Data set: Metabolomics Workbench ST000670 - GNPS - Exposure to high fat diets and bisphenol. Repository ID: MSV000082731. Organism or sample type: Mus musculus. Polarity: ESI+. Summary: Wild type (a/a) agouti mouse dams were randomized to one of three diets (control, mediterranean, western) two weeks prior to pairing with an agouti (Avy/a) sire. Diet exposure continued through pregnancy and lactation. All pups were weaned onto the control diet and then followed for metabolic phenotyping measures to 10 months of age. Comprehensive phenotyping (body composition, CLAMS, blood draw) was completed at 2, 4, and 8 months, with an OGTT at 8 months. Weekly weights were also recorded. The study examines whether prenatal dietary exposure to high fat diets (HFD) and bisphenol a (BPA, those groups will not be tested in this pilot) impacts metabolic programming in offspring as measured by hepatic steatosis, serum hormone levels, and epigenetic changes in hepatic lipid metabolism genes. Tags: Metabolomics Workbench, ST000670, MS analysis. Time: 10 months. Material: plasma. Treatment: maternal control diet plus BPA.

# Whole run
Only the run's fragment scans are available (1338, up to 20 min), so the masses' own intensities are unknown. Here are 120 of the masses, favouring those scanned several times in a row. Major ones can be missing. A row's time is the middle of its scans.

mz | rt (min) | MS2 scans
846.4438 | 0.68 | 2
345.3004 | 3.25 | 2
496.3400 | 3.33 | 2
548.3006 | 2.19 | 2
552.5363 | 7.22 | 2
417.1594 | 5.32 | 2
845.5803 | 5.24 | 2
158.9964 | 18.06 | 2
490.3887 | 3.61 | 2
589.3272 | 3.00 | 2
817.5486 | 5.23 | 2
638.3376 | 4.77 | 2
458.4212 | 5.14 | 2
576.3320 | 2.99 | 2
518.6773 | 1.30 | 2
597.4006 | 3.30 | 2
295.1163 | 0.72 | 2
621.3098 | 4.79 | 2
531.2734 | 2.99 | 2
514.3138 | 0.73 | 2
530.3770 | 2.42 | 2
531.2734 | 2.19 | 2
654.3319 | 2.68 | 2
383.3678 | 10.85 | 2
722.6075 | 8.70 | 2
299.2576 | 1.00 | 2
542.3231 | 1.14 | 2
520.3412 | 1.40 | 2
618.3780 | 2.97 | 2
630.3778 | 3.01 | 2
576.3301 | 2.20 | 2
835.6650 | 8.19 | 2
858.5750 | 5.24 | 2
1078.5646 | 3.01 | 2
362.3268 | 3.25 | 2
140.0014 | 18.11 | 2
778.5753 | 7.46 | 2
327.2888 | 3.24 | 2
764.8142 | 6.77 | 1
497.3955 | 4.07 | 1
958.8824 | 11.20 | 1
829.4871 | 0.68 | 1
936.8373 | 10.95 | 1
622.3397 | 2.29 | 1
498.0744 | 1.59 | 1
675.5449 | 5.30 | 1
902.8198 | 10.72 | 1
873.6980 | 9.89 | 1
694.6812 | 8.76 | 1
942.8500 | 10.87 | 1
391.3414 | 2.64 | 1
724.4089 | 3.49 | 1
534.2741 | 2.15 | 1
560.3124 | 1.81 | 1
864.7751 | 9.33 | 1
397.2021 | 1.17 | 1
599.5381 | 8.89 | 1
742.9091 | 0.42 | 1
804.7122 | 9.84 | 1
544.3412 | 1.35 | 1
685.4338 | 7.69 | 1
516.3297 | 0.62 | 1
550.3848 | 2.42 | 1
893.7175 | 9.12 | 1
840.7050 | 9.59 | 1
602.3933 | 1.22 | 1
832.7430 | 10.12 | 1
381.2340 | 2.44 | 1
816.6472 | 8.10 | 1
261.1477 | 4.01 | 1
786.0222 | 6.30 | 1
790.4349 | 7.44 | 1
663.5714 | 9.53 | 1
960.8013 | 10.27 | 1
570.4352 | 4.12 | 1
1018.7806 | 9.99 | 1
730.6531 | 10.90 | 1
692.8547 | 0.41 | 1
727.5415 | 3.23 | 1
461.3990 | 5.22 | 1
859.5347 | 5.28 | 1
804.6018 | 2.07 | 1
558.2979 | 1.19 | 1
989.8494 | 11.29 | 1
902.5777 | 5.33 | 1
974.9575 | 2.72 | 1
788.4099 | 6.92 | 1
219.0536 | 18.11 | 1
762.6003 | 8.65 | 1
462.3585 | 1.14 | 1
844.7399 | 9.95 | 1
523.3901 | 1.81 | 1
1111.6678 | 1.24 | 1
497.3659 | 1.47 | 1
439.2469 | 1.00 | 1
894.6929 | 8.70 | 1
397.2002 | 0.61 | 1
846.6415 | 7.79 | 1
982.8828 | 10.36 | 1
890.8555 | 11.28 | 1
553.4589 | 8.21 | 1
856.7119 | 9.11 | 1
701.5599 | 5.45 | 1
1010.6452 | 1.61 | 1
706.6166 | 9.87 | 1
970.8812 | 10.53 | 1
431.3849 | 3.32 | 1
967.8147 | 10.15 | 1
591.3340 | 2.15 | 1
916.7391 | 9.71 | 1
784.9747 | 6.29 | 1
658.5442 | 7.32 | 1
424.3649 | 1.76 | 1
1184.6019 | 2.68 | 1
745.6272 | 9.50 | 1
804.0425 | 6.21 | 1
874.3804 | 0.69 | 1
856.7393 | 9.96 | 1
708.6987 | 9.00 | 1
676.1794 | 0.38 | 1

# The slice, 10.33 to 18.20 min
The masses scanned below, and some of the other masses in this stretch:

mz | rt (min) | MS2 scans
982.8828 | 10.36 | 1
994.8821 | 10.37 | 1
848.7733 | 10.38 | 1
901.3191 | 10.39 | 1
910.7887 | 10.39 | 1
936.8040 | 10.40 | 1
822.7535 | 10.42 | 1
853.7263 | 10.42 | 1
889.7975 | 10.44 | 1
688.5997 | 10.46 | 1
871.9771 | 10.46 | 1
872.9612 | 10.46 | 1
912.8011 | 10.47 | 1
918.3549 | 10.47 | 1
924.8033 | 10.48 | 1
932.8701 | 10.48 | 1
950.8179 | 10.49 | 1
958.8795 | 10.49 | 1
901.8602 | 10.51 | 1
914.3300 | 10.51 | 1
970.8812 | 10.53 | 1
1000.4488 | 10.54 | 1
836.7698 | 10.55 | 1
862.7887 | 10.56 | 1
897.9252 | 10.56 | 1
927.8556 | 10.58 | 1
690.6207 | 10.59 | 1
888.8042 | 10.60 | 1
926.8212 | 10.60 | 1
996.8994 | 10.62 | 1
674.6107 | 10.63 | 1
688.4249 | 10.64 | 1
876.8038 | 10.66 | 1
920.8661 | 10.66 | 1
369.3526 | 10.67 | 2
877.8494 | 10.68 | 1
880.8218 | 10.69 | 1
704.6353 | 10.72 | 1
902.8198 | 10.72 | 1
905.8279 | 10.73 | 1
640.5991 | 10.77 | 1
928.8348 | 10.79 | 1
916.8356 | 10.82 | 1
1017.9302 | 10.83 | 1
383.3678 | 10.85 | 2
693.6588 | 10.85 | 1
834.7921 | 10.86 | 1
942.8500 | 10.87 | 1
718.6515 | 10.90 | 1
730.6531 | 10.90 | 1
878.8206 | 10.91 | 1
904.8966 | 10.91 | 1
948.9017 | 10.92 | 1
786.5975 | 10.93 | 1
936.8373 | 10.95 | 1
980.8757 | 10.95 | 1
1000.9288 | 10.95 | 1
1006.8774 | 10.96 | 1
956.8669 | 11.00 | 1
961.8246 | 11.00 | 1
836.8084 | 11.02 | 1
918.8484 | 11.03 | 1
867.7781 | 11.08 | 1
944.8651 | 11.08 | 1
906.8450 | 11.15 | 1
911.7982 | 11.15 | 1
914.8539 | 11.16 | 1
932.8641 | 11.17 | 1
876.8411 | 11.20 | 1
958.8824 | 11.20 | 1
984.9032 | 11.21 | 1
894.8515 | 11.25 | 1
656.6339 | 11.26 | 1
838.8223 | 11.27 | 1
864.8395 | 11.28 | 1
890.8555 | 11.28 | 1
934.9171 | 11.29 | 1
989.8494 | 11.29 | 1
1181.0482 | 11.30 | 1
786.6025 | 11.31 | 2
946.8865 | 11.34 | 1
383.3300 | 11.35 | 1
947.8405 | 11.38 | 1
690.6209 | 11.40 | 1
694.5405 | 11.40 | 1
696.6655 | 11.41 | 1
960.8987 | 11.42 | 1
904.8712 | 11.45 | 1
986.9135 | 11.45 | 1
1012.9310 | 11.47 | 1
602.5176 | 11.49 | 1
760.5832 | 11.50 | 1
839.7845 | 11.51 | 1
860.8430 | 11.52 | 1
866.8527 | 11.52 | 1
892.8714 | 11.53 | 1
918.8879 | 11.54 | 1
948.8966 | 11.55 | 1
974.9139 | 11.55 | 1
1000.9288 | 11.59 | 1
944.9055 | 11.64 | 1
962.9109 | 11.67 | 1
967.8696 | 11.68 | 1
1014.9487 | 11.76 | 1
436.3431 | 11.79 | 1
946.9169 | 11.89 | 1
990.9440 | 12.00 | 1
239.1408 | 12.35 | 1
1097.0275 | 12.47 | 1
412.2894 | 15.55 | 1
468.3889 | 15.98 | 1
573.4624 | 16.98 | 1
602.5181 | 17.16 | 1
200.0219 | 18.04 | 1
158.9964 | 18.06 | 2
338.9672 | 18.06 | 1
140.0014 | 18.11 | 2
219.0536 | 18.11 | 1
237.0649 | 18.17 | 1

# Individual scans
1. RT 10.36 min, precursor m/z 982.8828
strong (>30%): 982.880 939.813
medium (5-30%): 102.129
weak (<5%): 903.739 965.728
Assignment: Tentative composition C63H116NO6+.

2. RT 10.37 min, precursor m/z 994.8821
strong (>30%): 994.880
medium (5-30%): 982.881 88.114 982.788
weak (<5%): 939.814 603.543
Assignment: Tentative composition C64H116NO6+. This scan alone may not settle the call.

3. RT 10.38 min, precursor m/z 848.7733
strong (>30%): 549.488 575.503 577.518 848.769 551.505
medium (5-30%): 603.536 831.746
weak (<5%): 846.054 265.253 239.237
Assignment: Lipid: TG 50:2 (C53H98O6, [M+NH4]+).
Assigned peaks: m/z 549.488 C35H65O4+; m/z 551.505 C35H67O4+; m/z 575.503 C37H67O4+; m/z 577.518 C37H69O4+; m/z 603.536 C39H71O4+; m/z 831.746 C53H99O6+ (loss of NH3); m/z 848.769 C53H102NO6+ (precursor)

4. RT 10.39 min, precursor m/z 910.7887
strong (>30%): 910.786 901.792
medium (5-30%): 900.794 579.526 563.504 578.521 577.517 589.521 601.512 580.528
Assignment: Tentative composition C58H104NO6+.

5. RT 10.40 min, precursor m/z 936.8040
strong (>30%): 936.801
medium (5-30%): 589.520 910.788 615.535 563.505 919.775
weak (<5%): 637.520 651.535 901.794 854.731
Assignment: Composition C60H106NO6+; not identified further. Class: Glycerolipids.
Assigned peaks: m/z 563.505 C36H67O4+; m/z 589.520 C38H69O4+; m/z 615.535 C40H71O4+; m/z 637.520 C42H69O4+; m/z 651.535 C43H71O4+; m/z 854.731 C55H98O6+•; m/z 901.794 C60H103NO4+•; m/z 910.788 C58H104NO6+ (loss of C2H2); m/z 919.775 C60H103O6+ (loss of NH3); m/z 936.801 C60H106NO6+ (precursor)

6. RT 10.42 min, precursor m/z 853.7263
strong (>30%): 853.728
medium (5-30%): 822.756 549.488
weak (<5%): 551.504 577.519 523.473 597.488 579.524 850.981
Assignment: Elutes with scan 3, and together they fit one molecule, C53H98O6, as [M+NH4]+ there and [M+Na]+ here. So this ion is probably C53H98NaO6+.
Assigned peaks: m/z 597.488 C37H66NaO4+; m/z 853.728 C53H98NaO6+ (precursor)

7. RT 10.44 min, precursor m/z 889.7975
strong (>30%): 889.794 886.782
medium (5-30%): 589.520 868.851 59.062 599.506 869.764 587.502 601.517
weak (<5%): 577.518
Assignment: Composition C55H105N2O6+; not identified further. Another ion of the same compound would help confirm this.

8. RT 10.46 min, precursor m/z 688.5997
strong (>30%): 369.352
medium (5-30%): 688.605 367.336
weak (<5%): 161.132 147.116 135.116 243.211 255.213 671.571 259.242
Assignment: Level 3: C47H74O2 | [M+NH4]+ | CE 20:5 or isomer. Compound class: cholesteryl ester.
Assigned peaks: m/z 135.116 C10H15+; m/z 147.116 C11H15+; m/z 243.211 C18H27+; m/z 259.242 C19H31+; m/z 369.352 C27H45+; m/z 688.605 C47H78NO2+ (precursor)

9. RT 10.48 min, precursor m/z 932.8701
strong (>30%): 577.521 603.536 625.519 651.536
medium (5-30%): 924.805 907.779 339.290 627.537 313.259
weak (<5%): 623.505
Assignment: Likely formula C59H110O6 ([M+NH4]+, ion C59H114NO6+). Class: Glycerolipids.
Assigned peaks: m/z 339.290 C21H39O3+; m/z 577.521 C37H69O4+; m/z 603.536 C39H71O4+

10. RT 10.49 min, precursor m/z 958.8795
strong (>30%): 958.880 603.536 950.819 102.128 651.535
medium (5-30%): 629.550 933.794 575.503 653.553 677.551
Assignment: Composition C61H116NO6+; not identified further.
Assigned peaks: m/z 575.503 C37H67O4+; m/z 603.536 C39H71O4+; m/z 629.550 C41H73O4+; m/z 958.880 C61H116NO6+ (precursor)

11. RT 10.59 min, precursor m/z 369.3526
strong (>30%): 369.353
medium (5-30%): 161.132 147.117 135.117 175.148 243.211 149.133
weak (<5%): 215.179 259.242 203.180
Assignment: Composition C27H45+; not identified further. Class: Steroids and steroid derivatives. Possibly formed in the source.
Assigned peaks: m/z 135.117 C10H15+; m/z 147.117 C11H15+; m/z 149.133 C11H17+; m/z 161.132 C12H17+; m/z 175.148 C13H19+; m/z 203.180 C15H23+; m/z 215.179 C16H23+; m/z 243.211 C18H27+; m/z 259.242 C19H31+; m/z 369.353 C27H45+ (precursor)

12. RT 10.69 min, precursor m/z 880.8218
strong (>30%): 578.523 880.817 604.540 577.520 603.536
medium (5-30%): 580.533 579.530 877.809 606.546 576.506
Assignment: Tentative composition C55H108NO6+. What was isolated is the M+2 isotope of that ion.

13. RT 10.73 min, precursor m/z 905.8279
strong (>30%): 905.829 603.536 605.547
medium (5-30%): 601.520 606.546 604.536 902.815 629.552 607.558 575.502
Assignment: Tentative composition C56H109N2O6+. Another ion of the same compound would help confirm this.
Assigned peaks: m/z 601.520 C34H69N2O6+; m/z 606.546 C38H72NO4+; m/z 905.829 C56H109N2O6+ (precursor)

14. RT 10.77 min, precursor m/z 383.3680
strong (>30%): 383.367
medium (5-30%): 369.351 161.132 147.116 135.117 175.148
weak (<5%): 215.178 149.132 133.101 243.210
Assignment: Composition C28H47+; not identified further. Class: Steroids and steroid derivatives.
Candidates for C28H48O [M+H-H2O]+, with the chance of each: Campesterol, CC(C)C(C)CCC(C)C1CCC2C3CC=C4CC(O)CCC4(C)C3CCC12C (0.08); CCC(C)CCCC(C)C1CCC2C3CC=C4CC(O)CCC4(C)C3CCC12C (0.04); other (0.88)
Assigned peaks: m/z 133.101 C10H13+; m/z 135.117 C10H15+; m/z 147.116 C11H15+; m/z 149.132 C11H17+; m/z 161.132 C12H17+; m/z 175.148 C13H19+; m/z 243.210 C18H27+; m/z 369.351 C27H45+ (loss of CH2); m/z 383.367 C28H47+ (precursor)

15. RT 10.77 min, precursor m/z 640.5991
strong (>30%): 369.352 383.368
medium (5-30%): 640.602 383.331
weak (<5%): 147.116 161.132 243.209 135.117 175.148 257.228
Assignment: Likely formula C43H74O2 ([M+NH4]+, ion C43H78NO2+). This scan alone may not settle the call.
Assigned peaks: m/z 147.116 C11H15+; m/z 161.132 C12H17+; m/z 369.352 C27H45+; m/z 383.331 C27H43O+; m/z 383.368 C28H47+; m/z 640.602 C43H78NO2+ (precursor)

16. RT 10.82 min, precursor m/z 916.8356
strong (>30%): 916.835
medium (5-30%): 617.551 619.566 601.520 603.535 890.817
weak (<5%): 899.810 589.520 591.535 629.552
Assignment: Composition C58H110NO6+; not identified further. Class: Glycerolipids.
Assigned peaks: m/z 589.520 C38H69O4+; m/z 591.535 C38H71O4+; m/z 601.520 C39H69O4+; m/z 603.535 C39H71O4+; m/z 617.551 C40H73O4+; m/z 619.566 C40H75O4+; m/z 629.552 C41H73O4+; m/z 890.817 C56H108NO6+ (loss of C2H2); m/z 899.810 C58H107O6+ (loss of NH3); m/z 916.835 C58H110NO6+ (precursor)

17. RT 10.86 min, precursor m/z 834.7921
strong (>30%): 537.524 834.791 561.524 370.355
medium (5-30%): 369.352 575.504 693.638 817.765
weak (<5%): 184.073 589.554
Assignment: Likely formula C53H100O5 ([M+NH4]+, ion C53H104NO5+).
Assigned peaks: m/z 369.352 C27H45+; m/z 537.524 C35H69O3+; m/z 561.524 C37H69O3+; m/z 693.638 C44H85O5+; m/z 817.765 C53H101O5+ (loss of NH3); m/z 834.791 C53H104NO5+ (precursor)

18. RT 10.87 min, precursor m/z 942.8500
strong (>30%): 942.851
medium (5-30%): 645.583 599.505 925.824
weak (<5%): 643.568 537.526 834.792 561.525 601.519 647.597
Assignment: Lipid: TG 57:4 (C60H108O6, [M+NH4]+).
Assigned peaks: m/z 537.526 C35H69O3+; m/z 561.525 C37H69O3+; m/z 599.505 C39H67O4+; m/z 601.519 C39H69O4+; m/z 643.568 C42H75O4+; m/z 645.583 C42H77O4+; m/z 834.792 C53H104NO5+; m/z 925.824 C60H109O6+ (loss of NH3); m/z 942.851 C60H112NO6+ (precursor)

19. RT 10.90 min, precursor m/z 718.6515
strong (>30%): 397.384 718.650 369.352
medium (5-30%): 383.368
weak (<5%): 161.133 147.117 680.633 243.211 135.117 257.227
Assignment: Composition C49H84NO2+; not identified further. Class: Steroids and steroid derivatives.
Assigned peaks: m/z 369.352 C27H45+; m/z 383.368 C28H47+; m/z 397.384 C29H49+; m/z 718.650 C49H84NO2+ (precursor)

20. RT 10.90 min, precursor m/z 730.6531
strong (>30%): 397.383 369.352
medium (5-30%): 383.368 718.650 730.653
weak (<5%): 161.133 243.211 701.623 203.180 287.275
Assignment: Composition C50H84NO2+; not identified further. Class: Steroids and steroid derivatives.
Assigned peaks: m/z 369.352 C27H45+; m/z 383.368 C28H47+; m/z 397.383 C29H49+; m/z 730.653 C50H84NO2+ (precursor)

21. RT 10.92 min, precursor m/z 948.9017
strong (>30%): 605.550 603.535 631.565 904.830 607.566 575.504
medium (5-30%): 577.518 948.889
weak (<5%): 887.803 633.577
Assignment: Composition C60H118NO6+; not identified further.
Assigned peaks: m/z 577.518 C37H69O4+; m/z 605.550 C39H73O4+; m/z 607.566 C39H75O4+; m/z 904.830 C57H110NO6+ (loss of C3H8); m/z 948.889 C60H118NO6+ (precursor)

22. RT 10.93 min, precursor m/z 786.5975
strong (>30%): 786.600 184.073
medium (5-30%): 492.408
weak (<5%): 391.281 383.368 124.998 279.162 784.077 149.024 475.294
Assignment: Level 3: PC 36:2 | C44H84NO8P | [M+H]+.
Assigned peaks: m/z 184.073 C5H15NO4P+; m/z 383.368 C28H47+; m/z 492.408 C30H54NO4+; m/z 786.600 C44H85NO8P+ (precursor)

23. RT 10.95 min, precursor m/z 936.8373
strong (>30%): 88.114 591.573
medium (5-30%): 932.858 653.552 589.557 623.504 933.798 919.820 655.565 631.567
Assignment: Tentative composition C61H110NO5+.

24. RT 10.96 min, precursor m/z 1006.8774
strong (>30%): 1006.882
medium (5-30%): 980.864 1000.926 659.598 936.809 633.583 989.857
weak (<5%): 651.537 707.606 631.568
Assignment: Composition C65H116NO6+; not identified further.
Assigned peaks: m/z 631.568 C41H75O4+; m/z 633.583 C41H77O4+; m/z 651.537 C43H71O4+; m/z 659.598 C43H79O4+; m/z 707.606 C43H81NO6+•; m/z 936.809 C60H106NO6+ (loss of C5H10); m/z 980.864 C63H114NO6+ (loss of C2H2); m/z 989.857 C65H113O6+ (loss of NH3); m/z 1006.882 C65H116NO6+ (precursor)

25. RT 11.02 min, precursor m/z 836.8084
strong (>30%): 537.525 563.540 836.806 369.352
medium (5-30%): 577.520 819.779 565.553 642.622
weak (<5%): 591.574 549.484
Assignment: Tentative composition C53H106NO5+.
Assigned peaks: m/z 369.352 C27H45+; m/z 537.525 C35H69O3+; m/z 563.540 C37H71O3+; m/z 565.553 C37H73O3+; m/z 819.779 C53H103O5+ (loss of NH3); m/z 836.806 C53H106NO5+ (precursor)

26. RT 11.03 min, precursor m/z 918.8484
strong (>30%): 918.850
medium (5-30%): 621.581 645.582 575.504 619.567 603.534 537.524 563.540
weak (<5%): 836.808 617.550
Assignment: Composition C58H112NO6+; not identified further.
Assigned peaks: m/z 537.524 C35H69O3+; m/z 563.540 C37H71O3+; m/z 575.504 C37H67O4+; m/z 603.534 C39H71O4+; m/z 617.550 C40H73O4+; m/z 619.567 C40H75O4+; m/z 621.581 C40H77O4+; m/z 645.582 C42H77O4+; m/z 836.808 C53H106NO5+ (loss of C5H6O); m/z 918.850 C58H112NO6+ (precursor)

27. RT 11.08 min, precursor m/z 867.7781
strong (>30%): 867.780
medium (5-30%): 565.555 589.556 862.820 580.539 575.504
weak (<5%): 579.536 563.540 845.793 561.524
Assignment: Tentative composition C55H104NaO5+.
Assigned peaks: m/z 565.555 C37H73O3+; m/z 867.780 C55H104NaO5+ (precursor)

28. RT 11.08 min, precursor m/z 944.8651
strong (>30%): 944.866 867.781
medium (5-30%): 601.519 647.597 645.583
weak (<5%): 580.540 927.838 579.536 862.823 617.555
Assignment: Lipid: TG 57:3 (C60H110O6, [M+NH4]+).
Assigned peaks: m/z 601.519 C39H69O4+; m/z 645.583 C42H77O4+; m/z 647.597 C42H79O4+; m/z 867.781 C57H103O5+; m/z 927.838 C60H111O6+ (loss of NH3); m/z 944.866 C60H114NO6+ (precursor)

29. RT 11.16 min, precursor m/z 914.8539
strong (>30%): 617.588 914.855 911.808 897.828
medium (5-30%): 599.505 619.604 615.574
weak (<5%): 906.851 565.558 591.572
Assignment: Likely formula C59H108O5 ([M+NH4]+, ion C59H112NO5+). Class: Glycerolipids.
Assigned peaks: m/z 615.574 C41H75O3+; m/z 617.588 C41H77O3+; m/z 619.604 C41H79O3+; m/z 897.828 C59H109O5+ (loss of NH3); m/z 914.855 C59H112NO5+ (precursor)

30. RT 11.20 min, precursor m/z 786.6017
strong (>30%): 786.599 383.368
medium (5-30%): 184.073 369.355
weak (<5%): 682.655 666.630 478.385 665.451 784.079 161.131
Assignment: Lipid: PC 36:2 (C44H84NO8P, [M+H]+). Sum composition; the individual chains are not resolved.
Assigned peaks: m/z 184.073 C5H15NO4P+; m/z 369.355 C27H45+; m/z 383.368 C28H47+; m/z 786.599 C44H85NO8P+ (precursor)

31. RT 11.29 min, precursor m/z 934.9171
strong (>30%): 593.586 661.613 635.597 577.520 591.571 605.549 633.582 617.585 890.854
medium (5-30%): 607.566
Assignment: Tentative composition C60H120NO5+.

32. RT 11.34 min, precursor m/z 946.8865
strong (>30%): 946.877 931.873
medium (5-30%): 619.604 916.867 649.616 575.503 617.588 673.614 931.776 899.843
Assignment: Composition C60H116NO6+; not identified further. Class: Glycerolipids. This scan alone may not settle the call.
Assigned peaks: m/z 575.503 C37H67O4+; m/z 617.588 C41H77O3+; m/z 619.604 C41H79O3+; m/z 649.616 C42H81O4+; m/z 673.614 C44H81O4+; m/z 899.843 C59H111O5+ (loss of CH5NO); m/z 916.867 C59H114NO5+ (loss of CH2O); m/z 946.877 C60H116NO6+ (precursor)

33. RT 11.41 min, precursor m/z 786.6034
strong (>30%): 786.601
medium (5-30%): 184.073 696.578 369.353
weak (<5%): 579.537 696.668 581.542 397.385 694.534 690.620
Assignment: Lipid: PC 36:2 (C44H84NO8P, [M+H]+).
Assigned peaks: m/z 184.073 C5H15NO4P+; m/z 369.353 C27H45+; m/z 397.385 C29H49+; m/z 579.537 C37H71O4+; m/z 786.601 C44H85NO8P+ (precursor)

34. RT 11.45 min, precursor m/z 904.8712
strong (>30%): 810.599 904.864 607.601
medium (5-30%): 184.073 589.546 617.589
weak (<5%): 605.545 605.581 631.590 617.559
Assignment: Tentative composition C58H114NO5+. This scan alone may not settle the call. Much of the strong signal is not assigned to this ion.

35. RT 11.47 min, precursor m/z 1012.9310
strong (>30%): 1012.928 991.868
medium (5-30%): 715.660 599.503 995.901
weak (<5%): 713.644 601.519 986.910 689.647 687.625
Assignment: Level 3: TG 62:4 | C65H118O6 | [M+NH4]+. Sum composition; the individual chains are not resolved.
Assigned peaks: m/z 599.503 C39H67O4+; m/z 601.519 C39H69O4+; m/z 713.644 C47H85O4+; m/z 715.660 C47H87O4+; m/z 995.901 C65H119O6+ (loss of NH3); m/z 1012.928 C65H122NO6+ (precursor)

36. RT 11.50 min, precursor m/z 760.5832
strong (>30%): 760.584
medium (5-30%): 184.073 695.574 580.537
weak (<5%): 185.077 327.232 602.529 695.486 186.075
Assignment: phosphatidylcholine; PC 34:1; C42H82NO8P; [M+H]+.
Assigned peaks: m/z 184.073 C5H15NO4P+; m/z 760.584 C42H83NO8P+ (precursor)

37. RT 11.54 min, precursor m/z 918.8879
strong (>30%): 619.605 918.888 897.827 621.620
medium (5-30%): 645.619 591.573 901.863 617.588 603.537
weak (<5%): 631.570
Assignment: Composition C59H116NO5+; not identified further. Class: Glycerolipids.
Assigned peaks: m/z 591.573 C39H75O3+; m/z 617.588 C41H77O3+; m/z 619.605 C41H79O3+; m/z 621.620 C41H81O3+; m/z 645.619 C43H81O3+; m/z 901.863 C59H113O5+ (loss of NH3); m/z 918.888 C59H116NO5+ (precursor)

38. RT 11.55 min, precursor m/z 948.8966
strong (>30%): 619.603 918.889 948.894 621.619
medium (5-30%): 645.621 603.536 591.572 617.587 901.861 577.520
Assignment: Composition C60H118NO6+; not identified further. Class: Glycerolipids.
Assigned peaks: m/z 577.520 C37H69O4+; m/z 591.572 C39H75O3+; m/z 617.587 C41H77O3+; m/z 619.603 C41H79O3+; m/z 621.619 C41H81O3+; m/z 645.621 C43H81O3+; m/z 901.861 C59H113O5+ (loss of CH5NO); m/z 918.889 C59H116NO5+ (loss of CH2O); m/z 948.894 C60H118NO6+ (precursor)

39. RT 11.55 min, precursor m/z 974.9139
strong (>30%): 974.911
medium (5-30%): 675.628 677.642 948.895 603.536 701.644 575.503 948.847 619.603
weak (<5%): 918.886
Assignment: Composition C62H120NO6+; not identified further. Class: Glycerolipids.
Assigned peaks: m/z 575.503 C37H67O4+; m/z 603.536 C39H71O4+; m/z 619.603 C41H79O3+; m/z 675.628 C44H83O4+; m/z 677.642 C44H85O4+; m/z 701.644 C46H85O4+; m/z 918.886 C59H116NO5+ (loss of C3H4O); m/z 948.895 C60H118NO6+ (loss of C2H2); m/z 974.911 C62H120NO6+ (precursor)

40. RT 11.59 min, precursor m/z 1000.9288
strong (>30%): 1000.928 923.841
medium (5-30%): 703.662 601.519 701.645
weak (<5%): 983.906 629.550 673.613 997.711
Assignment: Lipid: TG 61:3 (C64H118O6, [M+NH4]+).
Assigned peaks: m/z 601.519 C39H69O4+; m/z 701.645 C46H85O4+; m/z 703.662 C46H87O4+; m/z 923.841 C61H111O5+; m/z 983.906 C64H119O6+ (loss of NH3); m/z 1000.928 C64H122NO6+ (precursor)

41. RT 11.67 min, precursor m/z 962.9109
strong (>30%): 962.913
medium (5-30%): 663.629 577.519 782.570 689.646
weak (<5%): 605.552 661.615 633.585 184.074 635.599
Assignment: Lipid: TG 58:1 (C61H116O6, [M+NH4]+).
Assigned peaks: m/z 577.519 C37H69O4+; m/z 605.552 C39H73O4+; m/z 633.585 C41H77O4+; m/z 661.615 C43H81O4+; m/z 663.629 C43H83O4+; m/z 689.646 C45H85O4+; m/z 962.913 C61H120NO6+ (precursor)

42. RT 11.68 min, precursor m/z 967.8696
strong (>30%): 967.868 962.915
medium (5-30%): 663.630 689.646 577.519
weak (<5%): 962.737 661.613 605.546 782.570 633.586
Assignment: Appears at about the same time as scan 41, and together they fit one molecule, C61H116O6, as [M+NH4]+ there and [M+Na]+ here. That would make the ion C61H116NaO6+.

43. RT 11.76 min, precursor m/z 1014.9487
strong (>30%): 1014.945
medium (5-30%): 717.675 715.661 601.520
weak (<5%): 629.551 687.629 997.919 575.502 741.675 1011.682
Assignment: triacylglycerol; TG 62:3; C65H120O6; [M+NH4]+.
Assigned peaks: m/z 601.520 C39H69O4+; m/z 629.551 C41H73O4+; m/z 687.629 C45H83O4+; m/z 715.661 C47H87O4+; m/z 717.675 C47H89O4+; m/z 997.919 C65H121O6+ (loss of NH3); m/z 1014.945 C65H124NO6+ (precursor)

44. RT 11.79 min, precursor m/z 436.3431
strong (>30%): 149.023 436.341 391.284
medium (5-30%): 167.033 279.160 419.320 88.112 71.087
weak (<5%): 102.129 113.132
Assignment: Likely formula C26H42O4 ([M+NH4]+, ion C26H46NO4+). Class: Benzene and substituted derivatives.
Assigned peaks: m/z 113.132 C8H17+; m/z 149.023 C8H5O3+; m/z 279.160 C16H23O4+; m/z 391.284 C24H39O4+ (loss of C2H7N); m/z 436.341 C26H46NO4+ (precursor)

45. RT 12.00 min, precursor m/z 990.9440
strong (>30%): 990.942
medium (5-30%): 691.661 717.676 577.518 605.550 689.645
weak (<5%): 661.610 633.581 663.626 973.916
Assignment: [M+NH4]+ of TG 60:1, C63H120O6 (rule-based lipid annotation).
Assigned peaks: m/z 577.518 C37H69O4+; m/z 605.550 C39H73O4+; m/z 633.581 C41H77O4+; m/z 661.610 C43H81O4+; m/z 663.626 C43H83O4+; m/z 689.645 C45H85O4+; m/z 691.661 C45H87O4+; m/z 717.676 C47H89O4+; m/z 990.942 C63H124NO6+ (precursor)

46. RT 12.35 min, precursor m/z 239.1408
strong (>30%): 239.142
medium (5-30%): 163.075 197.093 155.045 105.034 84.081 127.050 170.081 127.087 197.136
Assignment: Mass differences fit C3H6 to 197.093. Small ions: 84.081 C5H10N+. Often a marker: 84.081 (lysine or pipecolate immonium); isomers are possible. Formula candidates: C12H19N2O3+ 0.11.

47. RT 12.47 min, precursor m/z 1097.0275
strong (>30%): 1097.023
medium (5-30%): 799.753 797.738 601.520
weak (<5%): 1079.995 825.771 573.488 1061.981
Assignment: Likely formula C71H130O6 ([M+NH4]+, ion C71H134NO6+). Class: Glycerolipids.
Assigned peaks: m/z 797.738 C53H97O4+; m/z 799.753 C53H99O4+; m/z 825.771 C55H101O4+; m/z 1079.995 C71H131O6+ (loss of NH3); m/z 1097.023 C71H134NO6+ (precursor)

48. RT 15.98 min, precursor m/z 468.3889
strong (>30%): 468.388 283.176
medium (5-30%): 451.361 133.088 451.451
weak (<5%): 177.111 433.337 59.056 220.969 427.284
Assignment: Tentative composition C24H54NO7+. The call may need more than this one scan.
Assigned peaks: m/z 283.176 C12H27O7+; m/z 451.361 C24H51O7+ (loss of NH3); m/z 468.388 C24H54NO7+ (precursor)

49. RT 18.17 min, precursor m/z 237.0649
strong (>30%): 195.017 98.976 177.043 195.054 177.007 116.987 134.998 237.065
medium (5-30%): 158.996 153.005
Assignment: Likely metal adduct ion.

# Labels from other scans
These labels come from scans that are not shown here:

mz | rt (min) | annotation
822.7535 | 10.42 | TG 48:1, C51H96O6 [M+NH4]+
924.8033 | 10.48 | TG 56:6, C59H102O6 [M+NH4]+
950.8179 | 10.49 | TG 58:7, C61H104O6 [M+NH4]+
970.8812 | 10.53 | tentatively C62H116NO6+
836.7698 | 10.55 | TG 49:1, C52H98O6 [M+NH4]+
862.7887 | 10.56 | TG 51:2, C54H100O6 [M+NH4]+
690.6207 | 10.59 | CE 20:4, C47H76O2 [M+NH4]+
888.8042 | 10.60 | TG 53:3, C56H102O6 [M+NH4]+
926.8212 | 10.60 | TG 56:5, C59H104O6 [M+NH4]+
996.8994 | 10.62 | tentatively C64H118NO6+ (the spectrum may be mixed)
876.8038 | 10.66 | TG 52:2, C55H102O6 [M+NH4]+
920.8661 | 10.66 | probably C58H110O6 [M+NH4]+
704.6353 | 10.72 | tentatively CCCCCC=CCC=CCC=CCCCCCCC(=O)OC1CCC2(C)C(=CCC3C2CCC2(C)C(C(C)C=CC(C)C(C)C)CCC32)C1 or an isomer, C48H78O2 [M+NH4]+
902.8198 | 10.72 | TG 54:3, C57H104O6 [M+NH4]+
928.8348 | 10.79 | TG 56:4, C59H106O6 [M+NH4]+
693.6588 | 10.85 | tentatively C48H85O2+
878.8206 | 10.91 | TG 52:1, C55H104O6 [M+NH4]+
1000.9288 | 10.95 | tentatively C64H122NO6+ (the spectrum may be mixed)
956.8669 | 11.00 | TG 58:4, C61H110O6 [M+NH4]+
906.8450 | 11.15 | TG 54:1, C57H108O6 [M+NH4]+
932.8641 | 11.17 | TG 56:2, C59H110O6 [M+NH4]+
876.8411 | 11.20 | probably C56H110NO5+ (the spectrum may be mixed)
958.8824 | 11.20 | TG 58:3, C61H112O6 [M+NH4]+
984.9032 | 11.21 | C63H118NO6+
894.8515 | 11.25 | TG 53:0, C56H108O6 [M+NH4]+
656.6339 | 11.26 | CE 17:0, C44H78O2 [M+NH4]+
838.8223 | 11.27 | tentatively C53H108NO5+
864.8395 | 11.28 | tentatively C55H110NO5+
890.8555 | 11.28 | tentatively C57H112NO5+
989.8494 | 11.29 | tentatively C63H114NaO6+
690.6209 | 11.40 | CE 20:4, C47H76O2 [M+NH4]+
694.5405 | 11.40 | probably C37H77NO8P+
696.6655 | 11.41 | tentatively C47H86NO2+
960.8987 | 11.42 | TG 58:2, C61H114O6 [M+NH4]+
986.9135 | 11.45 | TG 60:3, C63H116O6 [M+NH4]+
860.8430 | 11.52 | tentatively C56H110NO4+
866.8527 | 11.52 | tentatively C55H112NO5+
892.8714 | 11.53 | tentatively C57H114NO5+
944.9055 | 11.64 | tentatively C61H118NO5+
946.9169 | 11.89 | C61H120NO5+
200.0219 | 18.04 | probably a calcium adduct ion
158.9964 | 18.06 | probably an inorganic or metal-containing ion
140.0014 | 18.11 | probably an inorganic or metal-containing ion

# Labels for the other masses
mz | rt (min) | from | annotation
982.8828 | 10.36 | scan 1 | tentatively C63H116NO6+
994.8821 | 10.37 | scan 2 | tentatively C64H116NO6+
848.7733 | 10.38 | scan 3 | TG 50:2, C53H98O6 [M+NH4]+
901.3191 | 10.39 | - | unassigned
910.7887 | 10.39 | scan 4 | tentatively C58H104NO6+
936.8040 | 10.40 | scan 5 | C60H106NO6+
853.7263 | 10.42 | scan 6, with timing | probably [M+Na]+ of the molecule that gives 848.7733 (TG 50:2)
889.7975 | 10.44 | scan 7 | probably C55H105N2O6+
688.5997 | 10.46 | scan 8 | tentatively CE 20:5 or an isomer, C47H74O2 [M+NH4]+
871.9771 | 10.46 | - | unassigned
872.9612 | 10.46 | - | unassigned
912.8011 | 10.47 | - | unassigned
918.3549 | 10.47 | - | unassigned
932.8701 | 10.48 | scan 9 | probably C59H110O6 [M+NH4]+
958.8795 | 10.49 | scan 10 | C61H116NO6+
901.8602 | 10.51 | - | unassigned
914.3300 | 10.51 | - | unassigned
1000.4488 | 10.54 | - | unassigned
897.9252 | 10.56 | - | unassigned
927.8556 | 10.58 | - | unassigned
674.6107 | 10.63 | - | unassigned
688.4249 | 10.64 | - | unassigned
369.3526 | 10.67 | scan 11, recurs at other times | C27H45+ (perhaps background, or a peak's tail)
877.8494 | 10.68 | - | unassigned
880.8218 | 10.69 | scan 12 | perhaps an isotope peak of C55H108NO6+
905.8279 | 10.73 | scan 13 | tentatively C56H109N2O6+
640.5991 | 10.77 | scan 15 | probably C43H74O2 [M+NH4]+
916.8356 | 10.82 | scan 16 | C58H110NO6+
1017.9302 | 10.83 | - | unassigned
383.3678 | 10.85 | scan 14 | C28H47+
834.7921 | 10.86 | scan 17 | probably C53H100O5 [M+NH4]+
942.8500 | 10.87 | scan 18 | TG 57:4, C60H108O6 [M+NH4]+
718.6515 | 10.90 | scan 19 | C49H84NO2+
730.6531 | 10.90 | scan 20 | C50H84NO2+
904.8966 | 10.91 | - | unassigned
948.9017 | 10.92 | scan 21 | C60H118NO6+
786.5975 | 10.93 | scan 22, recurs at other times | PC 36:2, C44H84NO8P [M+H]+ (perhaps background, or a peak's tail)
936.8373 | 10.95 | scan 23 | tentatively C61H110NO5+
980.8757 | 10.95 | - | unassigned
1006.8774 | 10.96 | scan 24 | C65H116NO6+
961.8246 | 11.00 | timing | probably [M+Na]+ of the molecule that gives 956.8669 (TG 58:4)
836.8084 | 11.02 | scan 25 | tentatively C53H106NO5+
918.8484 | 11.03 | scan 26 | C58H112NO6+
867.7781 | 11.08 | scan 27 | tentatively C55H104NaO5+
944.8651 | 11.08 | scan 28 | TG 57:3, C60H110O6 [M+NH4]+
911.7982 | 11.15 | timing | probably [M+Na]+ of the molecule that gives 906.8450 (TG 54:1)
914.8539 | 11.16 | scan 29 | probably C59H108O5 [M+NH4]+
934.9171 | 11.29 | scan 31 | tentatively C60H120NO5+
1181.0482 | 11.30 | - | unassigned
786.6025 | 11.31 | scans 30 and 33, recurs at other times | PC 36:2, C44H84NO8P [M+H]+ (perhaps background, or a peak's tail)
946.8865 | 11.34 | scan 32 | probably C60H116NO6+
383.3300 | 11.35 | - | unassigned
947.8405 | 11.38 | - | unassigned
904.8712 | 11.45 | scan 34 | tentatively C58H114NO5+ (the spectrum may be mixed)
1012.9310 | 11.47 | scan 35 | TG 62:4, C65H118O6 [M+NH4]+
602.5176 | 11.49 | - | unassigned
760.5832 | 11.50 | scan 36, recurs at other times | PC 34:1, C42H82NO8P [M+H]+ (perhaps background, or a peak's tail)
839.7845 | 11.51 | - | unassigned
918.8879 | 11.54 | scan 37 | C59H116NO5+
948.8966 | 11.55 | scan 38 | C60H118NO6+
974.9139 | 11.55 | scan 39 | C62H120NO6+
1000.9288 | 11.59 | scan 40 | TG 61:3, C64H118O6 [M+NH4]+
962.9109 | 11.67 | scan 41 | TG 58:1, C61H116O6 [M+NH4]+
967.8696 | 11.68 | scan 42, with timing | probably [M+Na]+ of the molecule that gives 962.9109 (TG 58:1)
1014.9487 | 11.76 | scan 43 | TG 62:3, C65H120O6 [M+NH4]+
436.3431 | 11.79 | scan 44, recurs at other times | probably C26H42O4 [M+NH4]+ (perhaps background, or a peak's tail)
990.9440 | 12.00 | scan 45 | TG 60:1, C63H120O6 [M+NH4]+
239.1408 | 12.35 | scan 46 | unassigned
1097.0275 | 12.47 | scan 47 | probably C71H130O6 [M+NH4]+
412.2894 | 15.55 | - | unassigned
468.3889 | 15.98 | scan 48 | tentatively C24H54NO7+
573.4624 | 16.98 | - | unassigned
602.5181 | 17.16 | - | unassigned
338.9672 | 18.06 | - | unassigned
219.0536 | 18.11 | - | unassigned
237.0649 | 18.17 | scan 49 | probably a metal adduct ion

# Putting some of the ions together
- At 10.38 min, 2 masses probably come from one molecule, TG 50:2 (C53H98O6): 848.7733 [M+NH4]+ and 853.7263 [M+Na]+.
- At 11.00 min, 2 masses probably come from one molecule, TG 58:4 (C61H110O6): 956.8669 [M+NH4]+ and 961.8246 [M+Na]+.
- At 11.15 min, 2 masses probably come from one molecule, TG 54:1 (C57H108O6): 906.8450 [M+NH4]+ and 911.7982 [M+Na]+.
- At 11.67 min, 2 masses probably come from one molecule, TG 58:1 (C61H116O6): 962.9109 [M+NH4]+ and 967.8696 [M+Na]+.